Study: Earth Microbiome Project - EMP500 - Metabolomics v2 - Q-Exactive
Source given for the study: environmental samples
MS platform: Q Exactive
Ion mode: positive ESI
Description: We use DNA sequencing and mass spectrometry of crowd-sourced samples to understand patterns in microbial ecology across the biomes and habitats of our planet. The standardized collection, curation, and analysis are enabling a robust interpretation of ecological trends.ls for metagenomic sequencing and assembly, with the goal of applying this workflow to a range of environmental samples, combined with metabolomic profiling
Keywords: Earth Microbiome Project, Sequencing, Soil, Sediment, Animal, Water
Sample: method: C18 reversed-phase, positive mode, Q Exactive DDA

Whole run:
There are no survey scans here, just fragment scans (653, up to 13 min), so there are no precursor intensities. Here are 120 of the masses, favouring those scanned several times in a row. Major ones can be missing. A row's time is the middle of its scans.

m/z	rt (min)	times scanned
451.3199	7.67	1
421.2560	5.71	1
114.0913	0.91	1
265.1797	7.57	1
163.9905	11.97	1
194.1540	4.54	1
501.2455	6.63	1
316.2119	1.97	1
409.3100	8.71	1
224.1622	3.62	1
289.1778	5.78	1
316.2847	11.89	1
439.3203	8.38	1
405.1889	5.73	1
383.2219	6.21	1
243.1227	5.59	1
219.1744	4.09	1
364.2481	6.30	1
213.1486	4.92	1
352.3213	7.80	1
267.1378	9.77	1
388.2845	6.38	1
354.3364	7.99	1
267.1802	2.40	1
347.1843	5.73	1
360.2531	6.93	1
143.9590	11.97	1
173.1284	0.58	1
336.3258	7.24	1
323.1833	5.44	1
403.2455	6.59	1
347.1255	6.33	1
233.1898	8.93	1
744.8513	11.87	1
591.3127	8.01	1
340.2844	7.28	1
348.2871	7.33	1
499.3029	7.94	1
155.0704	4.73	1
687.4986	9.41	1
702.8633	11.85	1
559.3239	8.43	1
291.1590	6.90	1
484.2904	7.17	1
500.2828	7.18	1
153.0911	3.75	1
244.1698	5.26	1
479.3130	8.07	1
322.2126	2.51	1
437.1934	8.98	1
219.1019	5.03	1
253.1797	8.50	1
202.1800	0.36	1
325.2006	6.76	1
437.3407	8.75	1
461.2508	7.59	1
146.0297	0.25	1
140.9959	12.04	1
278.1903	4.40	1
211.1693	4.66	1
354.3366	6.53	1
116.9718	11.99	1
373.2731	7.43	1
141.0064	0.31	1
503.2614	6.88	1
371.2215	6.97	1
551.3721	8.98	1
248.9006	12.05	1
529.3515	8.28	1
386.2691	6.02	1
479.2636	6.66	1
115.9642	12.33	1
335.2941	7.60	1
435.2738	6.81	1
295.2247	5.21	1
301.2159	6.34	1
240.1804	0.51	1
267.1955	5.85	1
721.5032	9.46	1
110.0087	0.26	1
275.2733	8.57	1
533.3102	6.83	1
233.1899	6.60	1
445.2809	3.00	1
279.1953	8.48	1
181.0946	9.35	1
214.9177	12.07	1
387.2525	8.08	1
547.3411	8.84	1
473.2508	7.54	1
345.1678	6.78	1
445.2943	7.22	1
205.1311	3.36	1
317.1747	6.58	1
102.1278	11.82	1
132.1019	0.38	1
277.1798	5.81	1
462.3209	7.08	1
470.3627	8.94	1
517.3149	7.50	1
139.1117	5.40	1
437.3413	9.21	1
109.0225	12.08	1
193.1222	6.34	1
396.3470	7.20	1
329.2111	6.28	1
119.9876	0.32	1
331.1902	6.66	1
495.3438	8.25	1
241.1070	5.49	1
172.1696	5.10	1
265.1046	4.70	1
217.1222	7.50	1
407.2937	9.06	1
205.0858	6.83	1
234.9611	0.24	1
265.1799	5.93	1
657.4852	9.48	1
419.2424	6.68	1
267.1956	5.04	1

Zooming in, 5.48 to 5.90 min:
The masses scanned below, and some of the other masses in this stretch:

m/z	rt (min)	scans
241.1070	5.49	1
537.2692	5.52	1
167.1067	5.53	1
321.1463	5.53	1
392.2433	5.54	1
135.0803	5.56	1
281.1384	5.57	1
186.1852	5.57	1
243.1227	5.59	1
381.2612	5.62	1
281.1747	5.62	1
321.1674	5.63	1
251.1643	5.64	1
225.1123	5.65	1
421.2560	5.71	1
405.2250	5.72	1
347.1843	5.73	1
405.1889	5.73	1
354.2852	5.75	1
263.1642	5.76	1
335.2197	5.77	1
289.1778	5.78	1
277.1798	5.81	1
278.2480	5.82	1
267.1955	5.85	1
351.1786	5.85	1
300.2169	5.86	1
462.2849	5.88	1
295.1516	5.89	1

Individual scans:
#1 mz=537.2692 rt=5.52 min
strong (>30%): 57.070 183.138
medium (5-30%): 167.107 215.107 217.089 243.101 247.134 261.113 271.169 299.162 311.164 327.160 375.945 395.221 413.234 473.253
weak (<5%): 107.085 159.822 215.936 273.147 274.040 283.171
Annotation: Ion C28H41O10+, likely [M+H]+ of C28H40O10; structure open.
Peak assignments:
- 473.253: C27H37O7+
- 395.221: C25H31O4+
- 327.160: C20H23O4+
- 311.164: C20H23O3+
- 271.169: C18H23O2+
- 261.113: C15H17O4+
- 247.134: C15H19O3+
- 243.101: C15H15O3+
- 215.107: C14H15O2+
- 183.138: C11H19O2+
- 167.107: C10H15O2+
- 107.085: C8H11+
- 57.070: C4H9+

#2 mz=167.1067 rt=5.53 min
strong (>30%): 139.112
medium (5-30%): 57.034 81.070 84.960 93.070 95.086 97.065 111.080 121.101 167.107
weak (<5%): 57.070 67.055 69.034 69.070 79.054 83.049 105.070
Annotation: The ion is C10H15O2+.
Peak assignments:
- 167.107: C10H15O2+ precursor
- 139.112: C9H15O+
- 121.101: C9H13+
- 111.080: C7H11O+
- 97.065: C6H9O+
- 95.086: C7H11+
- 93.070: C7H9+
- 81.070: C6H9+
- 57.034: C3H5O+

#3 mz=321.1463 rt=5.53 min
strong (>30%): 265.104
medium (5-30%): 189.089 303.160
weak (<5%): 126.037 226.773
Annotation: Best ion formula, uncertain: C19H22NaO3+. This ion alone may not settle the call. Some main peaks are unassigned, so the spectrum may be mixed.

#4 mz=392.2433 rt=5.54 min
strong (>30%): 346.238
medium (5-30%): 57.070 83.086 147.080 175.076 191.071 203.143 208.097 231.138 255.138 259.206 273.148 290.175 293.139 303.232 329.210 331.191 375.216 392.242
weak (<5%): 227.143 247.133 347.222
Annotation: The ion is C22H34NO5+.
Peak assignments:
- 392.242: C22H34NO5+ precursor
- 375.216: C22H31O5+
- 347.222: C21H31O4+
- 346.238: C21H32NO3+
- 331.191: C20H27O4+
- 329.210: C21H29O3+
- 303.232: C20H31O2+
- 293.139: C16H21O5+
- 290.175: C17H24NO3+
- 273.148: C17H21O3+
- 259.206: C18H27O+
- 247.133: C15H19O3+
- 231.138: C15H19O2+
- 227.143: C16H19O+
- 208.097: C11H14NO3+
- 203.143: C14H19O+
- 191.071: C11H11O3+
- 175.076: C11H11O2+
- 147.080: C10H11O+
- 83.086: C6H11+
- 57.070: C4H9+

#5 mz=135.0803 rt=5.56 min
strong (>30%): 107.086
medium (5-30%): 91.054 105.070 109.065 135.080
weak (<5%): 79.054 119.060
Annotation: The ion is C9H11O+.
Peak assignments:
- 135.080: C9H11O+ precursor
- 109.065: C7H9O+
- 107.086: C8H11+
- 105.070: C8H9+
- 91.054: C7H7+
- 79.054: C6H7+

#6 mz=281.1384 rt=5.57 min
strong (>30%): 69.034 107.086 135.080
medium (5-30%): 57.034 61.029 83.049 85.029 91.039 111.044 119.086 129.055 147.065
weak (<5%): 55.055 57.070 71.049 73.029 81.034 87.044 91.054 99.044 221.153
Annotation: The ion is C15H21O5+.
Possible structures for C15H22O6 [M+H-H2O]+ (probability):
- 0.27 Cc1ccc(C2OC(CO)C(O)C(C(O)CO)O2)cc1C
- 0.09 Cc1ccc(C2OCC(O)C(C(O)C(O)CO)O2)cc1C
- 0.07 Cc1ccc(C2OCC(O)C(C(O)C(O)CO)O2)c(C)c1
- 0.57 something else
Peak assignments:
- 147.065: C6H11O4+
- 135.080: C9H11O+
- 129.055: C6H9O3+
- 119.086: C9H11+
- 111.044: C6H7O2+
- 107.086: C8H11+
- 91.039: C3H7O3+
- 85.029: C4H5O2+
- 83.049: C5H7O+
- 81.034: C5H5O+
- 69.034: C4H5O+
- 61.029: C2H5O2+
- 57.034: C3H5O+

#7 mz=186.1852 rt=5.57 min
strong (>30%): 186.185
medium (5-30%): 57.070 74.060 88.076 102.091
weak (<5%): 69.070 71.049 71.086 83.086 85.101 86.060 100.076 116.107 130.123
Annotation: [M+H]+ of C11H23NO; probably undecanamide, CCCCCCCCCCC(N)=O or a near isomer.
Peak assignments:
- 186.185: C11H24NO+ precursor
- 130.123: C7H16NO+
- 116.107: C6H14NO+
- 102.091: C5H12NO+
- 100.076: C5H10NO+
- 88.076: C4H10NO+
- 85.101: C6H13+
- 74.060: C3H8NO+
- 71.086: C5H11+
- 71.049: C4H7O+
- 69.070: C5H9+
- 57.070: C4H9+

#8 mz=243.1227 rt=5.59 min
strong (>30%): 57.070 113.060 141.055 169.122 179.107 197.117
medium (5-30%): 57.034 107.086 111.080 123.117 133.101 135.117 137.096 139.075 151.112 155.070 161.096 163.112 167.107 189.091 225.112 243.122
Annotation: Ion C12H19O5+, likely [M+H]+ of C12H18O5; structure open.
Peak assignments:
- 243.122: C12H19O5+ precursor
- 225.112: C12H17O4+
- 197.117: C11H17O3+
- 189.091: C12H13O2+
- 179.107: C11H15O2+
- 169.122: C10H17O2+
- 167.107: C10H15O2+
- 163.112: C11H15O+
- 161.096: C11H13O+
- 155.070: C8H11O3+
- 151.112: C10H15O+
- 141.055: C7H9O3+
- 139.075: C8H11O2+
- 137.096: C9H13O+
- 135.117: C10H15+
- 133.101: C10H13+
- 123.117: C9H15+
- 113.060: C6H9O2+
- 111.080: C7H11O+
- 107.086: C8H11+
- 57.070: C4H9+
- 57.034: C3H5O+

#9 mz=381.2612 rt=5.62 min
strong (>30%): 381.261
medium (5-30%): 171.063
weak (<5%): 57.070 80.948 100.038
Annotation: Best ion formula, uncertain: C20H38NaO5+.
Peak assignments:
- 381.261: C20H38NaO5+ precursor
- 171.063: C6H12NaO4+
- 57.070: C4H9+

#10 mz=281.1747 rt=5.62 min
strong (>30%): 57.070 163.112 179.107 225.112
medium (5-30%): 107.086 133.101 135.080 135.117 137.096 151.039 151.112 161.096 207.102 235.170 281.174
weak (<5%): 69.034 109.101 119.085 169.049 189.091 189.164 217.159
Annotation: Ion C16H25O4+, likely [M+H]+ of C16H24O4; structure open.
Peak assignments:
- 281.174: C16H25O4+ precursor
- 235.170: C15H23O2+
- 225.112: C12H17O4+
- 217.159: C15H21O+
- 207.102: C12H15O3+
- 179.107: C11H15O2+
- 163.112: C11H15O+
- 161.096: C11H13O+
- 151.112: C10H15O+
- 151.039: C8H7O3+
- 137.096: C9H13O+
- 135.117: C10H15+
- 135.080: C9H11O+
- 133.101: C10H13+
- 107.086: C8H11+
- 69.034: C4H5O+
- 57.070: C4H9+

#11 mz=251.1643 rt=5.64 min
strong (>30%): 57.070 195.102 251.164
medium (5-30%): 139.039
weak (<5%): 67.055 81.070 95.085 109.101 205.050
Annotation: Level 2: 3,5-Di-Tert-Butyl-4-Hydroxybenzoic Acid | C15H22O3 | [M+H]+ | CC(C)(C)c1cc(C(=O)O)cc(C(C)(C)C)c1O.
Peak assignments:
- 251.164: C15H23O3+ precursor
- 195.102: C11H15O3+
- 139.039: C7H7O3+
- 57.070: C4H9+

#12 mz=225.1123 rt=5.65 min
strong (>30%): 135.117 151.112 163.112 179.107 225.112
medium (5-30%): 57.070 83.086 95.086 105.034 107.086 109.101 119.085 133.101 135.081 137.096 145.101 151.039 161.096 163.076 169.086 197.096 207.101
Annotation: Comes out with scan 8, and the two masses fit one molecule, C12H18O5, as [M+H]+ there and [M+H-H2O]+ here. So this ion is probably C12H17O4+.
Peak assignments:
- 225.112: C12H17O4+ precursor
- 207.101: C12H15O3+
- 179.107: C11H15O2+
- 169.086: C9H13O3+
- 163.112: C11H15O+
- 163.076: C10H11O2+
- 161.096: C11H13O+
- 151.112: C10H15O+
- 151.039: C8H7O3+
- 145.101: C11H13+
- 137.096: C9H13O+
- 135.117: C10H15+
- 135.081: C9H11O+
- 133.101: C10H13+
- 119.085: C9H11+
- 109.101: C8H13+
- 107.086: C8H11+
- 105.034: C7H5O+
- 95.086: C7H11+
- 83.086: C6H11+
- 57.070: C4H9+

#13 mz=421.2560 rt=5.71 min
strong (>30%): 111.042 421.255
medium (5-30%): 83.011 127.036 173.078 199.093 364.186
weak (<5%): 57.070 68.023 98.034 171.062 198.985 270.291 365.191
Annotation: Ranked ion formulas (unconfirmed): C22H38NaO6+, score 0.17. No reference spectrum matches.

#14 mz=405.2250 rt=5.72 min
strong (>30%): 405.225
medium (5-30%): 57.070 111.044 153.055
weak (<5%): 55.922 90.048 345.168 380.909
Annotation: Best ion formula, uncertain: C21H34NaO6+. This ion alone may not settle the call.
Peak assignments:
- 405.225: C21H34NaO6+ precursor
- 345.168: C18H26NaO5+
- 153.055: C8H9O3+
- 111.044: C6H7O2+
- 57.070: C4H9+

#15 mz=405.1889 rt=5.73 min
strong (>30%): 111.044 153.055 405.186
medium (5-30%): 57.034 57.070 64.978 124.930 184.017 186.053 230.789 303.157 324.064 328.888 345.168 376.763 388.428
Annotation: Losses from the precursor: C2H4O2 to 345.168. Low-mass fragments fit 153.055 C8H9O3+, 111.044 C6H7O2+, 57.070 C4H9+. Formula: undetermined. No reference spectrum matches.

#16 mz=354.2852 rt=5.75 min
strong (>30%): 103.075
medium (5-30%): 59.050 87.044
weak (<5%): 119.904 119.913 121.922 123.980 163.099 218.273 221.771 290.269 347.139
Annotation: Ion C17H40NO6+, likely [M+NH4]+ of C17H36O6; structure open. Class: Organooxygen compounds.
Possible structures for C17H36O6 [M+NH4]+ (probability):
- 0.42 CCCCOCCOCCOCOCCOCCOCCCC
- 0.58 something else
Peak assignments:
- 103.075: C5H11O2+
- 87.044: C4H7O2+
- 59.050: C3H7O+

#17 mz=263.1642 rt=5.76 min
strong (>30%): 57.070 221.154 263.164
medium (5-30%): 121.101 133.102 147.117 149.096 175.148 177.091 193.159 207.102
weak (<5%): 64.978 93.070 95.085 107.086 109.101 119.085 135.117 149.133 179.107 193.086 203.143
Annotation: The ion is C16H23O3+.
Peak assignments:
- 263.164: C16H23O3+ precursor
- 221.154: C14H21O2+
- 207.102: C12H15O3+
- 193.159: C13H21O+
- 179.107: C11H15O2+
- 177.091: C11H13O2+
- 175.148: C13H19+
- 149.096: C10H13O+
- 147.117: C11H15+
- 133.102: C10H13+
- 121.101: C9H13+
- 57.070: C4H9+

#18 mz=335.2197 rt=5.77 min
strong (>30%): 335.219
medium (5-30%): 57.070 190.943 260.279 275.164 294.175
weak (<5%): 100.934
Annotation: Best ion formula, uncertain: C18H32NaO4+. A better scan would help confirm this.

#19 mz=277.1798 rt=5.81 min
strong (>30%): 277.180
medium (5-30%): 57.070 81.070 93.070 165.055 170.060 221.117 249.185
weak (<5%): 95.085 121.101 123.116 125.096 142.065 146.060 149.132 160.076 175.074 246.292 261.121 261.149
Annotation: The ion is C17H25O3+.
Peak assignments:
- 277.180: C17H25O3+ precursor
- 261.149: C16H21O3+
- 249.185: C16H25O2+
- 221.117: C13H17O3+
- 175.074: C11H11O2+
- 165.055: C9H9O3+
- 149.132: C11H17+
- 125.096: C8H13O+
- 123.116: C9H15+
- 121.101: C9H13+
- 95.085: C7H11+
- 93.070: C7H9+
- 81.070: C6H9+
- 57.070: C4H9+

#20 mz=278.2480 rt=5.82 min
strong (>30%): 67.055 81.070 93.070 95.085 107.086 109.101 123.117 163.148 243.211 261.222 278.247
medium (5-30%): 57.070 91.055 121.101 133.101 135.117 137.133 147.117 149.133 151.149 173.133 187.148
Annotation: The ion is C18H32NO+.
Peak assignments:
- 278.247: C18H32NO+ precursor
- 261.222: C18H29O+
- 243.211: C18H27+
- 163.148: C12H19+
- 151.149: C11H19+
- 149.133: C11H17+
- 147.117: C11H15+
- 137.133: C10H17+
- 135.117: C10H15+
- 133.101: C10H13+
- 123.117: C9H15+
- 121.101: C9H13+
- 109.101: C8H13+
- 107.086: C8H11+
- 95.085: C7H11+
- 93.070: C7H9+
- 91.055: C7H7+
- 81.070: C6H9+
- 67.055: C5H7+
- 57.070: C4H9+

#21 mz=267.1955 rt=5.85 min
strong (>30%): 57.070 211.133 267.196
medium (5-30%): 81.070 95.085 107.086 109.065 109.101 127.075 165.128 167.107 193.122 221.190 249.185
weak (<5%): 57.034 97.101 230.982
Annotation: Ion C16H27O3+, likely [M+H]+ of C16H26O3; structure open.
Peak assignments:
- 267.196: C16H27O3+ precursor
- 249.185: C16H25O2+
- 221.190: C15H25O+
- 211.133: C12H19O3+
- 193.122: C12H17O2+
- 167.107: C10H15O2+
- 165.128: C11H17O+
- 127.075: C7H11O2+
- 109.101: C8H13+
- 109.065: C7H9O+
- 107.086: C8H11+
- 97.101: C7H13+
- 95.085: C7H11+
- 81.070: C6H9+
- 57.070: C4H9+

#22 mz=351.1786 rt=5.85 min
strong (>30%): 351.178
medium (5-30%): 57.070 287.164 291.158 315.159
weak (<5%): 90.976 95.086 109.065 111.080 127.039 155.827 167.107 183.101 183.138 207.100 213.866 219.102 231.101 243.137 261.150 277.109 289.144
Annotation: Losses from the precursor: C2H4O2 to 291.158. Low-mass fragments fit 167.107 C10H15O2+, 127.039 C6H7O3+, 111.080 C7H11O+, 109.065 C7H9O+, 95.086 C7H11+, 57.070 C4H9+. Formula: undetermined. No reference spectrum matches.

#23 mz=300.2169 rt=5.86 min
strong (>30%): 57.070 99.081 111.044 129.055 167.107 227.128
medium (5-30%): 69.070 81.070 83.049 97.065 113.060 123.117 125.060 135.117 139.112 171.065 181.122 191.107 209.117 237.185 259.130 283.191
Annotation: Ion C16H30NO4+, likely [M+NH4]+ of C16H26O4; structure open.
Peak assignments:
- 283.191: C16H27O4+
- 237.185: C15H25O2+
- 227.128: C12H19O4+
- 181.122: C11H17O2+
- 171.065: C8H11O4+
- 167.107: C10H15O2+
- 139.112: C9H15O+
- 135.117: C10H15+
- 129.055: C6H9O3+
- 125.060: C7H9O2+
- 123.117: C9H15+
- 113.060: C6H9O2+
- 111.044: C6H7O2+
- 99.081: C6H11O+
- 97.065: C6H9O+
- 83.049: C5H7O+
- 81.070: C6H9+
- 69.070: C5H9+
- 57.070: C4H9+

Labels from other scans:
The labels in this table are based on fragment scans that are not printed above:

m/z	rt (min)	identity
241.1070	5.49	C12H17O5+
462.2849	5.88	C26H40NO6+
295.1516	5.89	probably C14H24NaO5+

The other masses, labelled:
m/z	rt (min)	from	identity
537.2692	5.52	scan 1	probably C28H40O10 [M+H]+
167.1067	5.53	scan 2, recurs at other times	C10H15O2+ (perhaps background, or a peak's tail)
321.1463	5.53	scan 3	tentatively C19H22NaO3+ (the spectrum may be mixed)
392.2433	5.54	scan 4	C22H34NO5+
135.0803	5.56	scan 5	C9H11O+
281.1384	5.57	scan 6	C15H21O5+
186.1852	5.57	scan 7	likely undecanamide or an isomer, C11H23NO [M+H]+
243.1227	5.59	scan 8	probably C12H18O5 [M+H]+
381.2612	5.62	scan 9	tentatively C20H38NaO5+
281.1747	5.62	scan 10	probably C16H24O4 [M+H]+
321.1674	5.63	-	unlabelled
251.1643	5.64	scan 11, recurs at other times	putatively 3,5-Di-Tert-Butyl-4-Hydroxybenzoic Acid, C15H22O3 [M+H]+, usually a lab contaminant (perhaps background, or a peak's tail)
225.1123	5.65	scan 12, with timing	probably [M+H-H2O]+ of the molecule that gives 243.1227 (C12H18O5)
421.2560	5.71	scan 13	unlabelled
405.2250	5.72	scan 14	tentatively C21H34NaO6+
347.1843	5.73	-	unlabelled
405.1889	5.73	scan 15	unlabelled
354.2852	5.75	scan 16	probably C17H36O6 [M+NH4]+
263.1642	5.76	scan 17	C16H23O3+
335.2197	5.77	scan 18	tentatively C18H32NaO4+
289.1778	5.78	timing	probably [M+Na]+ of the molecule that gives 267.1955 (C16H26O3)
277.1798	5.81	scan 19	C17H25O3+
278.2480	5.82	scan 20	C18H32NO+
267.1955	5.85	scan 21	probably C16H26O3 [M+H]+
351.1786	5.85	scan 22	unlabelled
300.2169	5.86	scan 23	probably C16H26O4 [M+NH4]+

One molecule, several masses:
- At 5.59 min, 2 masses probably come from one molecule, C12H18O5: 243.1227 [M+H]+ and 225.1123 [M+H-H2O]+.
- At 5.85 min, 2 masses probably come from one molecule, C16H26O3: 267.1955 [M+H]+ and 289.1778 [M+Na]+.